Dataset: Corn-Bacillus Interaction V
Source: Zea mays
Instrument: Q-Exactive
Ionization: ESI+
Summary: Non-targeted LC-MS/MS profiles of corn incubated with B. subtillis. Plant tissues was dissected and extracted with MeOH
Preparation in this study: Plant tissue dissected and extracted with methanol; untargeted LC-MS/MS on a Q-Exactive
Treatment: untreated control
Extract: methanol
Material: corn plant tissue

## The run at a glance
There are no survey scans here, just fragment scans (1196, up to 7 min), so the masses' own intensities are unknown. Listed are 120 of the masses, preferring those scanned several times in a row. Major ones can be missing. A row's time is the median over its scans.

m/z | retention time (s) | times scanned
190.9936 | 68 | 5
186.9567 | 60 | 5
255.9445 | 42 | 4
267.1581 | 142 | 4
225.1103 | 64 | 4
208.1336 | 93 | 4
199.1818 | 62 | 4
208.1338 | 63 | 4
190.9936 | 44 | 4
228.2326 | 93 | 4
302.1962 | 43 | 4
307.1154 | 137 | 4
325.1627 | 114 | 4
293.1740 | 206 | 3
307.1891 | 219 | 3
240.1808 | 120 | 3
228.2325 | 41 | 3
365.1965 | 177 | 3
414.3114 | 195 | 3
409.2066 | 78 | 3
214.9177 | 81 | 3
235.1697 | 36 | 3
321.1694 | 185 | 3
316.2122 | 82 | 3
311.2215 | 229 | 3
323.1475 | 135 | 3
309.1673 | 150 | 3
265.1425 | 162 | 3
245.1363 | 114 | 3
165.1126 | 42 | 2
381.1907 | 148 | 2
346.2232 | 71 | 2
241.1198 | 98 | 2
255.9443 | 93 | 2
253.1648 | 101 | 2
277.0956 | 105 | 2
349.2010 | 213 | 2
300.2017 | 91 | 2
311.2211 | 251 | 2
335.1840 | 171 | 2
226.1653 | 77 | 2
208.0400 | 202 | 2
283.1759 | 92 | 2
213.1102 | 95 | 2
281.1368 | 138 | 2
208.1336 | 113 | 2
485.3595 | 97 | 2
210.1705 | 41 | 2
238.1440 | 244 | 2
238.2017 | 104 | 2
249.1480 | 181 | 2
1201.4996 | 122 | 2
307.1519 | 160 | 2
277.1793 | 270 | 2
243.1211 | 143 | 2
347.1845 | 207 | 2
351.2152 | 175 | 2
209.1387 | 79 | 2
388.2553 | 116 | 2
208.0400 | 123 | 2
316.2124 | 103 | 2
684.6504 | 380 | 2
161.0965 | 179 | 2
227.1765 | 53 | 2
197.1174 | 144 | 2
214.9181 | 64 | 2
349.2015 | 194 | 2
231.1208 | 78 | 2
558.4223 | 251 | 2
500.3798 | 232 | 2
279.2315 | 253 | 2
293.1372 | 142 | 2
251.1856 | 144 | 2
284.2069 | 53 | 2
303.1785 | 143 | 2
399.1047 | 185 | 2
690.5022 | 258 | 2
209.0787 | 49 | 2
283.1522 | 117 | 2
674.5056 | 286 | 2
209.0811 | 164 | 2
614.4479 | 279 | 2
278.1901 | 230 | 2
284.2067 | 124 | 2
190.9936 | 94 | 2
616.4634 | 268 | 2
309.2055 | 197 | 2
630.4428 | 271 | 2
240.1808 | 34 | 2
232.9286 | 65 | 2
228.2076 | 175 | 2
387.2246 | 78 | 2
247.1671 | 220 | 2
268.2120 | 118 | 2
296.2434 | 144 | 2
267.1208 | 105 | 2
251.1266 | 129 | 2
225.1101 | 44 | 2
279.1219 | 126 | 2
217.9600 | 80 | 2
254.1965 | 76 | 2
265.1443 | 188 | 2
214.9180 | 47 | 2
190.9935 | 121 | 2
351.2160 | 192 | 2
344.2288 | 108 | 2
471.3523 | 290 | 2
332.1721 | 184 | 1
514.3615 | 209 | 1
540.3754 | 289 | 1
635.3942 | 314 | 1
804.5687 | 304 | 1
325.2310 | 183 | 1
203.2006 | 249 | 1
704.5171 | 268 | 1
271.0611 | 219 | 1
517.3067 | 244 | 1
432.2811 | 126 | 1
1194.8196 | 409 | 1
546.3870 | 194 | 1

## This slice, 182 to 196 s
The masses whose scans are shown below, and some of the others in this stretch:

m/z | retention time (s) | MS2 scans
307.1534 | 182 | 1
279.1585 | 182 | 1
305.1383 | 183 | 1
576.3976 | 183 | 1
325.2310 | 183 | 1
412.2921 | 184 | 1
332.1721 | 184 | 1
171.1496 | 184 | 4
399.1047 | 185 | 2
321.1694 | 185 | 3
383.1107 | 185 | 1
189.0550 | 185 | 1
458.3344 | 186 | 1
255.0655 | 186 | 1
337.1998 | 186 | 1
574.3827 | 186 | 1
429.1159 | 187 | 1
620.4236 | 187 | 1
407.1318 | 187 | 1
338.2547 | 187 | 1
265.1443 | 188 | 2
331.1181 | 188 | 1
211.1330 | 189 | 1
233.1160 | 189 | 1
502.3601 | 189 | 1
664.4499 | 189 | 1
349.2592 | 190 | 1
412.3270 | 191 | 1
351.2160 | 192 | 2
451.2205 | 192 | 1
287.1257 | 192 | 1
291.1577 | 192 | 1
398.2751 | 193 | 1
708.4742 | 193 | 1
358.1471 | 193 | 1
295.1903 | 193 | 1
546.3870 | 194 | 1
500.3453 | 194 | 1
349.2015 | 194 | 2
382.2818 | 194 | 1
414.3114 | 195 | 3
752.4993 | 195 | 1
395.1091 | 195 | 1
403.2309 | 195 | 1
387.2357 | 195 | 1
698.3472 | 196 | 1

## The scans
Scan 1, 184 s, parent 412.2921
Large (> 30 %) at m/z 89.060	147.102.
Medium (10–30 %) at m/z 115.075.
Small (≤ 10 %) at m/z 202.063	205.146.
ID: Tentative formulas, best first: C19H42NO8+ 0.26. By mass alone: 147.102 C7H15O3+, 89.060 C4H9O2+. Commonly read as 89.060 (polyethylene glycol unit), though other structures fit.

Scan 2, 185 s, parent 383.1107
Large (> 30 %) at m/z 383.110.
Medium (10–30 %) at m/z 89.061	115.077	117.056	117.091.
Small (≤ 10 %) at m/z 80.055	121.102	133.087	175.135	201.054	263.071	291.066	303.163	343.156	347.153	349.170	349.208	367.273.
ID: Unknown.

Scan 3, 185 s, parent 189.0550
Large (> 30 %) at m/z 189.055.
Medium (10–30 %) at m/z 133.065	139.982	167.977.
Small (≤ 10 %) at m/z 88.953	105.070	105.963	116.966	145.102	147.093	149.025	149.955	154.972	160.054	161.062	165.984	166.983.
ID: Best ion formula, uncertain: C11H9O3+. This spectrum alone may not be enough to confirm it.

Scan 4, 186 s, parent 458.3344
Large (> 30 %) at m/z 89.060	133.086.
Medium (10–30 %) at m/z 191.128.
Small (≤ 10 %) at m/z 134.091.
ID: C21H48NO9+; most likely C21H44O9 as [M+NH4]+. No structure assigned. Confidence 0.96. Likely class: Organooxygen compounds.
Peak assignments: 89.060 = C4H9O2+ | 133.086 = C6H13O3+ | 191.128 = C9H19O4+
Possible structures for C21H44O9 [M+NH4]+ (probability): CC(CO)OCC(C)OCC(C)OCC(C)OCC(C)OCCOCCOCCO (in silico) (0.09) | CC(O)COC(C)COC(C)COC(C)COC(C)COCCOCCOCCO (in silico) (0.04) | not listed (0.87)

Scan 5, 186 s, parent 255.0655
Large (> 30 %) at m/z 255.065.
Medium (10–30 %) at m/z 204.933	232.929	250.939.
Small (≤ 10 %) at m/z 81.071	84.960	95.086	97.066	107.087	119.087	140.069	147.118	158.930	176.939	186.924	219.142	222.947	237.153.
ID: Reads as inorganic or metal-containing ion. This scan alone may not settle the call. Confidence 0.78.

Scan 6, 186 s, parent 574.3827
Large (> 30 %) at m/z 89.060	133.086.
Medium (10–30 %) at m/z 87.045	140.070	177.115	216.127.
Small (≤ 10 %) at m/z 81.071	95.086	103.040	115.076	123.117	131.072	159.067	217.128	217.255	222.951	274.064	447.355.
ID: Composition C26H56NO12+; not identified further. Confidence 0.99.
Peak assignments: 81.071 = C6H9+ | 87.045 = C4H7O2+ | 89.060 = C4H9O2+ | 95.086 = C7H11+ | 103.040 = C4H7O3+ | 123.117 = C9H15+ | 133.086 = C6H13O3+ | 177.115 = C11H15NO+•

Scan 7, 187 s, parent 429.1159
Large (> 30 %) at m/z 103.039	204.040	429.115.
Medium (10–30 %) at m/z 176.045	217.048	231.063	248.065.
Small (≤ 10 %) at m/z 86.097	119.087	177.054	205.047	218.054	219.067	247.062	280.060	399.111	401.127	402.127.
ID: Best ion formula, uncertain: C20H22NaO9+. Confidence 0.58.
Peak assignments: 103.039 = C4H7O3+ | 176.045 = C8H9NaO3+• | 204.040 = C9H9NaO4+• | 205.047 = C9H10NaO4+ | 217.048 = C10H10NaO4+ | 231.063 = C11H12NaO4+ | 247.062 = C13H11O5+ | 248.065 = C11H13NaO5+• | 429.115 = C20H22NaO9+ (precursor)
Possible structures for C20H22O9 [M+Na]+ (probability): COc1cc(C(=O)C(CO)Oc2c(OC)cc(C=O)cc2OC)cc(OC)c1O (in silico) (0.15) | not listed (0.85)

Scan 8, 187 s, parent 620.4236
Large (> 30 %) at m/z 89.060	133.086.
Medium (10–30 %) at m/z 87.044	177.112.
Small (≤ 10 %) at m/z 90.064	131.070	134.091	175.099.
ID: Best ion formula, uncertain: C28H62NO13+. Confidence 0.51.
Peak assignments: 87.044 = C4H7O2+ | 89.060 = C4H9O2+ | 131.070 = C6H11O3+ | 133.086 = C6H13O3+ | 177.112 = C8H17O4+

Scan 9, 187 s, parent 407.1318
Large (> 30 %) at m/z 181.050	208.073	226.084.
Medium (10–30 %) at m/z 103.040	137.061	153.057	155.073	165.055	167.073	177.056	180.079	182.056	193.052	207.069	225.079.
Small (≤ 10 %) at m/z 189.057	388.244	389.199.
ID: Best ion formula, uncertain: C18H24NaO9+. Another ion of the same compound would help confirm this. Confidence 0.71.
Peak assignments: 103.040 = C4H7O3+ | 165.055 = C9H9O3+ | 180.079 = C10H12O3+• | 181.050 = C9H9O4+ | 208.073 = C11H12O4+• | 226.084 = C11H14O5+•

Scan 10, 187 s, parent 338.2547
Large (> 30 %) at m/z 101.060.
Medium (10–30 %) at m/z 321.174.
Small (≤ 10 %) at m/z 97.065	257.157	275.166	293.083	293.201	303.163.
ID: C16H36NO6+; most likely C16H32O6 as [M+NH4]+. No structure assigned. Confidence 0.87.
Peak assignments: 97.065 = C6H9O+ | 101.060 = C5H9O2+

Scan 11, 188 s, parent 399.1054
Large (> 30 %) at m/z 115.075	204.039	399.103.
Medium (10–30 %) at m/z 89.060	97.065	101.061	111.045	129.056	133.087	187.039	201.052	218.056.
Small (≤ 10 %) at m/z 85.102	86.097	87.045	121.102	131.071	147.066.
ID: Best ion formula, uncertain: C19H20NaO8+. Confidence 0.70.
Peak assignments: 85.102 = C6H13+ | 87.045 = C4H7O2+ | 89.060 = C4H9O2+ | 97.065 = C6H9O+ | 115.075 = C6H11O2+ | 121.102 = C9H13+ | 131.071 = C6H11O3+ | 187.039 = C11H7O3+ | 201.052 = C10H10NaO3+ | 204.039 = C9H9NaO4+• | 218.056 = C12H10O4+• | 399.103 = C19H20NaO8+ (precursor)

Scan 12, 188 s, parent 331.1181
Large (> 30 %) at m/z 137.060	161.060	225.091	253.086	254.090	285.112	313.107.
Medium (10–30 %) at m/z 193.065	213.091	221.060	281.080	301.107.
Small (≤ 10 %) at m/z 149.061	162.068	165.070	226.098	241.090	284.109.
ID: C18H19O6+; most likely C18H18O6 as [M+H]+. No structure assigned. Confidence 0.98.
Peak assignments: 137.060 = C8H9O2+ | 149.061 = C9H9O2+ | 161.060 = C10H9O2+ | 165.070 = C13H9+ | 193.065 = C14H9O+ | 213.091 = C14H13O2+ | 221.060 = C15H9O2+ | 225.091 = C15H13O2+ | 253.086 = C16H13O3+ (C2H6O3 lost) | 281.080 = C17H13O4+ | 285.112 = C17H17O4+ (CH2O2 lost) | 301.107 = C17H17O5+ (CH2O lost) | 313.107 = C18H17O5+ (H2O lost)
Possible structures for C18H18O6 [M+H]+ (probability): Ficusal, COc1cc(C2Oc3c(OC)cc(C=O)cc3C2CO)ccc1O (0.34) | COc1cc(O)cc(C2Oc3c(OC)cc(C=O)cc3C2CO)c1 (0.05) | 3,4-bis(4-hydroxy-3-methoxyphenyl)oxolan-2-one, COc1cc(C2COC(=O)C2c2ccc(O)c(OC)c2)ccc1O (0.05) | not listed (0.56)

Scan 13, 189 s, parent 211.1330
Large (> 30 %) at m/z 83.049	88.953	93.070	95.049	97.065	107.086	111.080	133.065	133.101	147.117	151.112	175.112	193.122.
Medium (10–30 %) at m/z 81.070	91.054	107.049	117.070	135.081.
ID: Composition C12H19O3+; not identified further. Confidence 1.00.
Peak assignments: 81.070 = C6H9+ | 83.049 = C5H7O+ | 91.054 = C7H7+ | 93.070 = C7H9+ | 95.049 = C6H7O+ | 97.065 = C6H9O+ | 107.049 = C7H7O+ | 107.086 = C8H11+ | 111.080 = C7H11O+ | 117.070 = C9H9+ | 133.065 = C9H9O+ | 133.101 = C10H13+ (C2H6O3 lost) | 135.081 = C9H11O+ (C3H8O2 lost) | 147.117 = C11H15+ (CH2O2 + H2O lost) | 151.112 = C10H15O+ (C2H4O2 lost) | 175.112 = C12H15O+ (2 H2O lost) | 193.122 = C12H17O2+ (H2O lost)

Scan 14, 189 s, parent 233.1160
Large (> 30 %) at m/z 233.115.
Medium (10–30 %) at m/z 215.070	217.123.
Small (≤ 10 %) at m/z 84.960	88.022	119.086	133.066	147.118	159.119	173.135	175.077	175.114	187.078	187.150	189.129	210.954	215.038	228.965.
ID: Best ion formula, uncertain: C12H18NaO3+. This scan alone may not settle the call.

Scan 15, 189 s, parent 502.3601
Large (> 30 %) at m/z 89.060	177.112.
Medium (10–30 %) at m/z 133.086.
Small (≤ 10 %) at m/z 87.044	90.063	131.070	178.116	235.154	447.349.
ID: C23H52NO10+; most likely C23H48O10 as [M+NH4]+. No structure assigned. Confidence 0.92. Likely class: Organooxygen compounds.
Peak assignments: 87.044 = C4H7O2+ | 89.060 = C4H9O2+ | 131.070 = C6H11O3+ | 133.086 = C6H13O3+ | 177.112 = C8H17O4+ | 235.154 = C11H23O5+
Possible structures for C23H48O10 [M+NH4]+ (probability): CC(CO)OCC(C)OCC(C)OCC(C)OCC(C)OCCOCCOCCOCCO (in silico) (0.09) | CC(O)COC(C)COC(C)COC(C)COC(C)COCCOCCOCCOCCO (in silico) (0.08) | not listed (0.83)

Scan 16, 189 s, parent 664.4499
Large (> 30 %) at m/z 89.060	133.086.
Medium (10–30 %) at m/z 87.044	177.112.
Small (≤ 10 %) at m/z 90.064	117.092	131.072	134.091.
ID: C30H66NO14+; most likely C30H62O14 as [M+NH4]+. No structure assigned. Confidence 0.95.
Peak assignments: 87.044 = C4H7O2+ | 89.060 = C4H9O2+ | 117.092 = C6H13O2+ | 133.086 = C6H13O3+ | 177.112 = C8H17O4+

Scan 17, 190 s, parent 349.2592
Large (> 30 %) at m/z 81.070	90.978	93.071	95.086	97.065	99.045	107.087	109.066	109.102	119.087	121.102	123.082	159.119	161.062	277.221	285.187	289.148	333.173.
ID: By mass alone: 99.045 C5H7O2+, 97.065 C6H9O+, 95.086 C7H11+, 81.070 C6H9+.

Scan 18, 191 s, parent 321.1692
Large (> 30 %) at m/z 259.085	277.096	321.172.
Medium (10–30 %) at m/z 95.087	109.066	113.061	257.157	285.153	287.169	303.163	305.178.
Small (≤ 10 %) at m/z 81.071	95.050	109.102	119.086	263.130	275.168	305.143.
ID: By mass alone: 119.086 C9H11+, 95.050 C6H7O+, 81.071 C6H9+.

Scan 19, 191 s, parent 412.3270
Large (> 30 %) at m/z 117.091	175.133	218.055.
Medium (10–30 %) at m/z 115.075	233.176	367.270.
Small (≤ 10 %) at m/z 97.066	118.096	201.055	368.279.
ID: Best ion formula, uncertain: C20H46NO7+. Confidence 0.59.
Peak assignments: 97.066 = C6H9O+ | 115.075 = C6H11O2+ | 117.091 = C6H13O2+ | 175.133 = C9H19O3+ | 367.270 = C18H39O7+ (C2H7N lost)
Possible structures for C20H42O7 [M+NH4]+ (probability): CCOCC(C)OCC(C)OCC(C)OCC(C)OCC(C)OCC(C)O (0.32) | CCOC(C)COC(C)COC(C)COC(C)COC(C)COC(C)CO (0.15) | not listed (0.53)

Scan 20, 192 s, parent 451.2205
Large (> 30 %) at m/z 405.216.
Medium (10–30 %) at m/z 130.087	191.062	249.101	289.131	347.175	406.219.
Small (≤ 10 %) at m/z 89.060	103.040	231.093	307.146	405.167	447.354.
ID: Precursor loses CH2O2 to 405.216. By mass alone: 130.087 C6H12NO2+, 103.040 C4H7O3+.

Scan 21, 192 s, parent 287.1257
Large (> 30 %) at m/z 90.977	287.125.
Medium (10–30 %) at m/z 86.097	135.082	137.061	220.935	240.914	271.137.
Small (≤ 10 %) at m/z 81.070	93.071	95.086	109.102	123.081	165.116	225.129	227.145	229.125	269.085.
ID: By mass alone: 123.081 C8H11O+, 109.102 C8H13+, 95.086 C7H11+, 93.071 C7H9+, 86.097 C5H12N+, 81.070 C6H9+. Commonly read as 86.097 (leucine or isoleucine immonium), though other structures fit.

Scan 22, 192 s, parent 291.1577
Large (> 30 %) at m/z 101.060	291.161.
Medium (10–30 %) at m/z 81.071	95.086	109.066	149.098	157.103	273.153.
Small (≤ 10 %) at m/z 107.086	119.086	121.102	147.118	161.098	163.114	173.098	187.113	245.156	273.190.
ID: By mass alone: 119.086 C9H11+, 107.086 C8H11+, 101.060 C5H9O2+, 95.086 C7H11+.

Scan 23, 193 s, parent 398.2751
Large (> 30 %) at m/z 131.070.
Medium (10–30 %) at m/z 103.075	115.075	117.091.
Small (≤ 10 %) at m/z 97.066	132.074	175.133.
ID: C18H40NO8+; most likely C18H36O8 as [M+NH4]+. No structure assigned. Confidence 0.94. Likely class: Organooxygen compounds.
Peak assignments: 97.066 = C6H9O+ | 103.075 = C5H11O2+ | 115.075 = C6H11O2+ | 117.091 = C6H13O2+ | 131.070 = C6H11O3+ | 175.133 = C9H19O3+
Possible structures for C18H36O8 [M+NH4]+ (probability): CC(O)COC(C)COC(C)COC(C)COC(C)COC(C)C(=O)O (in silico) (0.14) | CC(O)COC(C)COC(C)COC(C)C(=O)OC(C)COC(C)CO (0.05) | not listed (0.81)

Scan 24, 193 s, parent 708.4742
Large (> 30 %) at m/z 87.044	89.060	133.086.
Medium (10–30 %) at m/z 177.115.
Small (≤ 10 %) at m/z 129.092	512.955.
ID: C32H70NO15+; most likely C32H66O15 as [M+NH4]+. No structure assigned. Confidence 0.82. Likely class: Organooxygen compounds.
Peak assignments: 87.044 = C4H7O2+ | 89.060 = C4H9O2+ | 133.086 = C6H13O3+ | 177.115 = C11H15NO+•

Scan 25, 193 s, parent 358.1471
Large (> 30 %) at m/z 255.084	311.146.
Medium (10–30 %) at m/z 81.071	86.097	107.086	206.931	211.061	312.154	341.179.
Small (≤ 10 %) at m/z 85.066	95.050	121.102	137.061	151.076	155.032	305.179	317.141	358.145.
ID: By mass alone: 107.086 C8H11+, 95.050 C6H7O+, 86.097 C5H12N+, 85.066 C5H9O+, 81.071 C6H9+.

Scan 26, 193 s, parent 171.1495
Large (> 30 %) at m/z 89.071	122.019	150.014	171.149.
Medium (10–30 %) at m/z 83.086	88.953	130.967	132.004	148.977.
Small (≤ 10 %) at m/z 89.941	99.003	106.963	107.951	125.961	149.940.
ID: Best ion formula, uncertain: C9H19N2O+. This spectrum alone may not be enough to confirm it. Much of the strong signal is not assigned to this ion.

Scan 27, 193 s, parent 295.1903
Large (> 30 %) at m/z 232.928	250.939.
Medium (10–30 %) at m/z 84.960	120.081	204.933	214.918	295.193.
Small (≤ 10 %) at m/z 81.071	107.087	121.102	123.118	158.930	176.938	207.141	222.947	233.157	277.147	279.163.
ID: By mass alone: 120.081 C8H10N+, 81.071 C6H9+. Commonly read as 120.081 (phenylalanine immonium), though other structures fit.

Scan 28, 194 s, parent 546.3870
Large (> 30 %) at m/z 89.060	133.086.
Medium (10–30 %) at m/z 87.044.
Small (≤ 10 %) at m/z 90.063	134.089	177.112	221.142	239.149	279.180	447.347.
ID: C25H56NO11+; most likely C25H52O11 as [M+NH4]+. No structure assigned. Confidence 0.96. Likely class: Organooxygen compounds.
Peak assignments: 87.044 = C4H7O2+ | 89.060 = C4H9O2+ | 133.086 = C6H13O3+ | 177.112 = C8H17O4+ | 239.149 = C10H23O6+ | 279.180 = C13H27O6+
Possible structures for C25H52O11 [M+NH4]+ (probability): CC(CO)OCC(C)OCC(C)OCC(C)OCC(C)OCCOCCOCCOCCOCCO (in silico) (0.11) | CC(O)COC(C)COC(C)COC(C)COC(C)COCCOCCOCCOCCOCCO (in silico) (0.05) | not listed (0.84)

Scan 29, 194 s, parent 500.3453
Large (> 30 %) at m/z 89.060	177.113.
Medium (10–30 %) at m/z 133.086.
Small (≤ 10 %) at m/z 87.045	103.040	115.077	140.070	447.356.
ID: By mass alone: 133.086 C6H13O3+, 103.040 C4H7O3+, 89.060 C4H9O2+, 87.045 C4H7O2+. Commonly read as 133.086 (polyethylene glycol unit), 89.060 (polyethylene glycol unit), though other structures fit.

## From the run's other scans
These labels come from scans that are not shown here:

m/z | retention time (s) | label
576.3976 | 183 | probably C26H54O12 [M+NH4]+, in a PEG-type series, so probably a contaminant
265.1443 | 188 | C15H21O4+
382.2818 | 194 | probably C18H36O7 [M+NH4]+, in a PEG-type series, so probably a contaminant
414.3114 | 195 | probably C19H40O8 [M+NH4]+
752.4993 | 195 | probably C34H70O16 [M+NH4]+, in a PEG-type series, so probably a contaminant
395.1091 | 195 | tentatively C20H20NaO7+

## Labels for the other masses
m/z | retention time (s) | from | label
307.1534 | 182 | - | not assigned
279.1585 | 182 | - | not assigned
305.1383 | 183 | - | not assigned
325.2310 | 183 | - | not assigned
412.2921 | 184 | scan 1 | not assigned
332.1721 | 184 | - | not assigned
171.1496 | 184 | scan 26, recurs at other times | tentatively C9H19N2O+ (the spectrum may be mixed) (perhaps background, or a peak's tail)
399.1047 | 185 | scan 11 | tentatively C19H20NaO8+
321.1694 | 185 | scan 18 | not assigned
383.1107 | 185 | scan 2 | not assigned
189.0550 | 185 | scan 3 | tentatively C11H9O3+
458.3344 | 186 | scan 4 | probably C21H44O9 [M+NH4]+, in a PEG-type series, so probably a contaminant
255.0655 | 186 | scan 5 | probably an inorganic or metal-containing ion
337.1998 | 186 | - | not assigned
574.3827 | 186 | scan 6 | C26H56NO12+
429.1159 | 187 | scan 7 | tentatively C20H22NaO9+
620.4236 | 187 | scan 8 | tentatively C28H62NO13+, in a PEG-type series, so probably a contaminant
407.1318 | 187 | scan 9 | tentatively C18H24NaO9+
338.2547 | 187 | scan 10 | probably C16H32O6 [M+NH4]+, in a PEG-type series, so probably a contaminant
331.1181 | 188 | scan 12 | probably C18H18O6 [M+H]+
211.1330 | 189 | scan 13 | C12H19O3+
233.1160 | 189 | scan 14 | tentatively C12H18NaO3+
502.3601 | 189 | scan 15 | probably C23H48O10 [M+NH4]+, in a PEG-type series, so probably a contaminant
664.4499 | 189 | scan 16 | probably C30H62O14 [M+NH4]+, in a PEG-type series, so probably a contaminant
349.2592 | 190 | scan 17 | not assigned
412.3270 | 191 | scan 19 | tentatively C20H46NO7+
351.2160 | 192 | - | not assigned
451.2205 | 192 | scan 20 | not assigned
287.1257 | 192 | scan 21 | not assigned
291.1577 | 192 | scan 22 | not assigned
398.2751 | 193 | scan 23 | probably C18H36O8 [M+NH4]+
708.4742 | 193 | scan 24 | probably C32H66O15 [M+NH4]+, in a PEG-type series, so probably a contaminant
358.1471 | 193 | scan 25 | not assigned
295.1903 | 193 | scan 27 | not assigned
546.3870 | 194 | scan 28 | probably C25H52O11 [M+NH4]+, in a PEG-type series, so probably a contaminant
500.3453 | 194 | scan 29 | not assigned
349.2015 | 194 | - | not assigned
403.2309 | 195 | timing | probably [M+Na]+ of the molecule that gives 398.2751 (C18H36O8)
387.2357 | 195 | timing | probably [M+Na]+ of the molecule that gives 382.2818 (C18H36O7), in a PEG-type series, so probably a contaminant
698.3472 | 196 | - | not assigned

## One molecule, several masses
- At 193 s, 2 masses probably come from one molecule, C18H36O8: 398.2751 [M+NH4]+ and 403.2309 [M+Na]+.
- At 194 s, 2 masses probably come from one molecule, C18H36O7, in a PEG-type series, so probably a contaminant: 382.2818 [M+NH4]+ and 387.2357 [M+Na]+.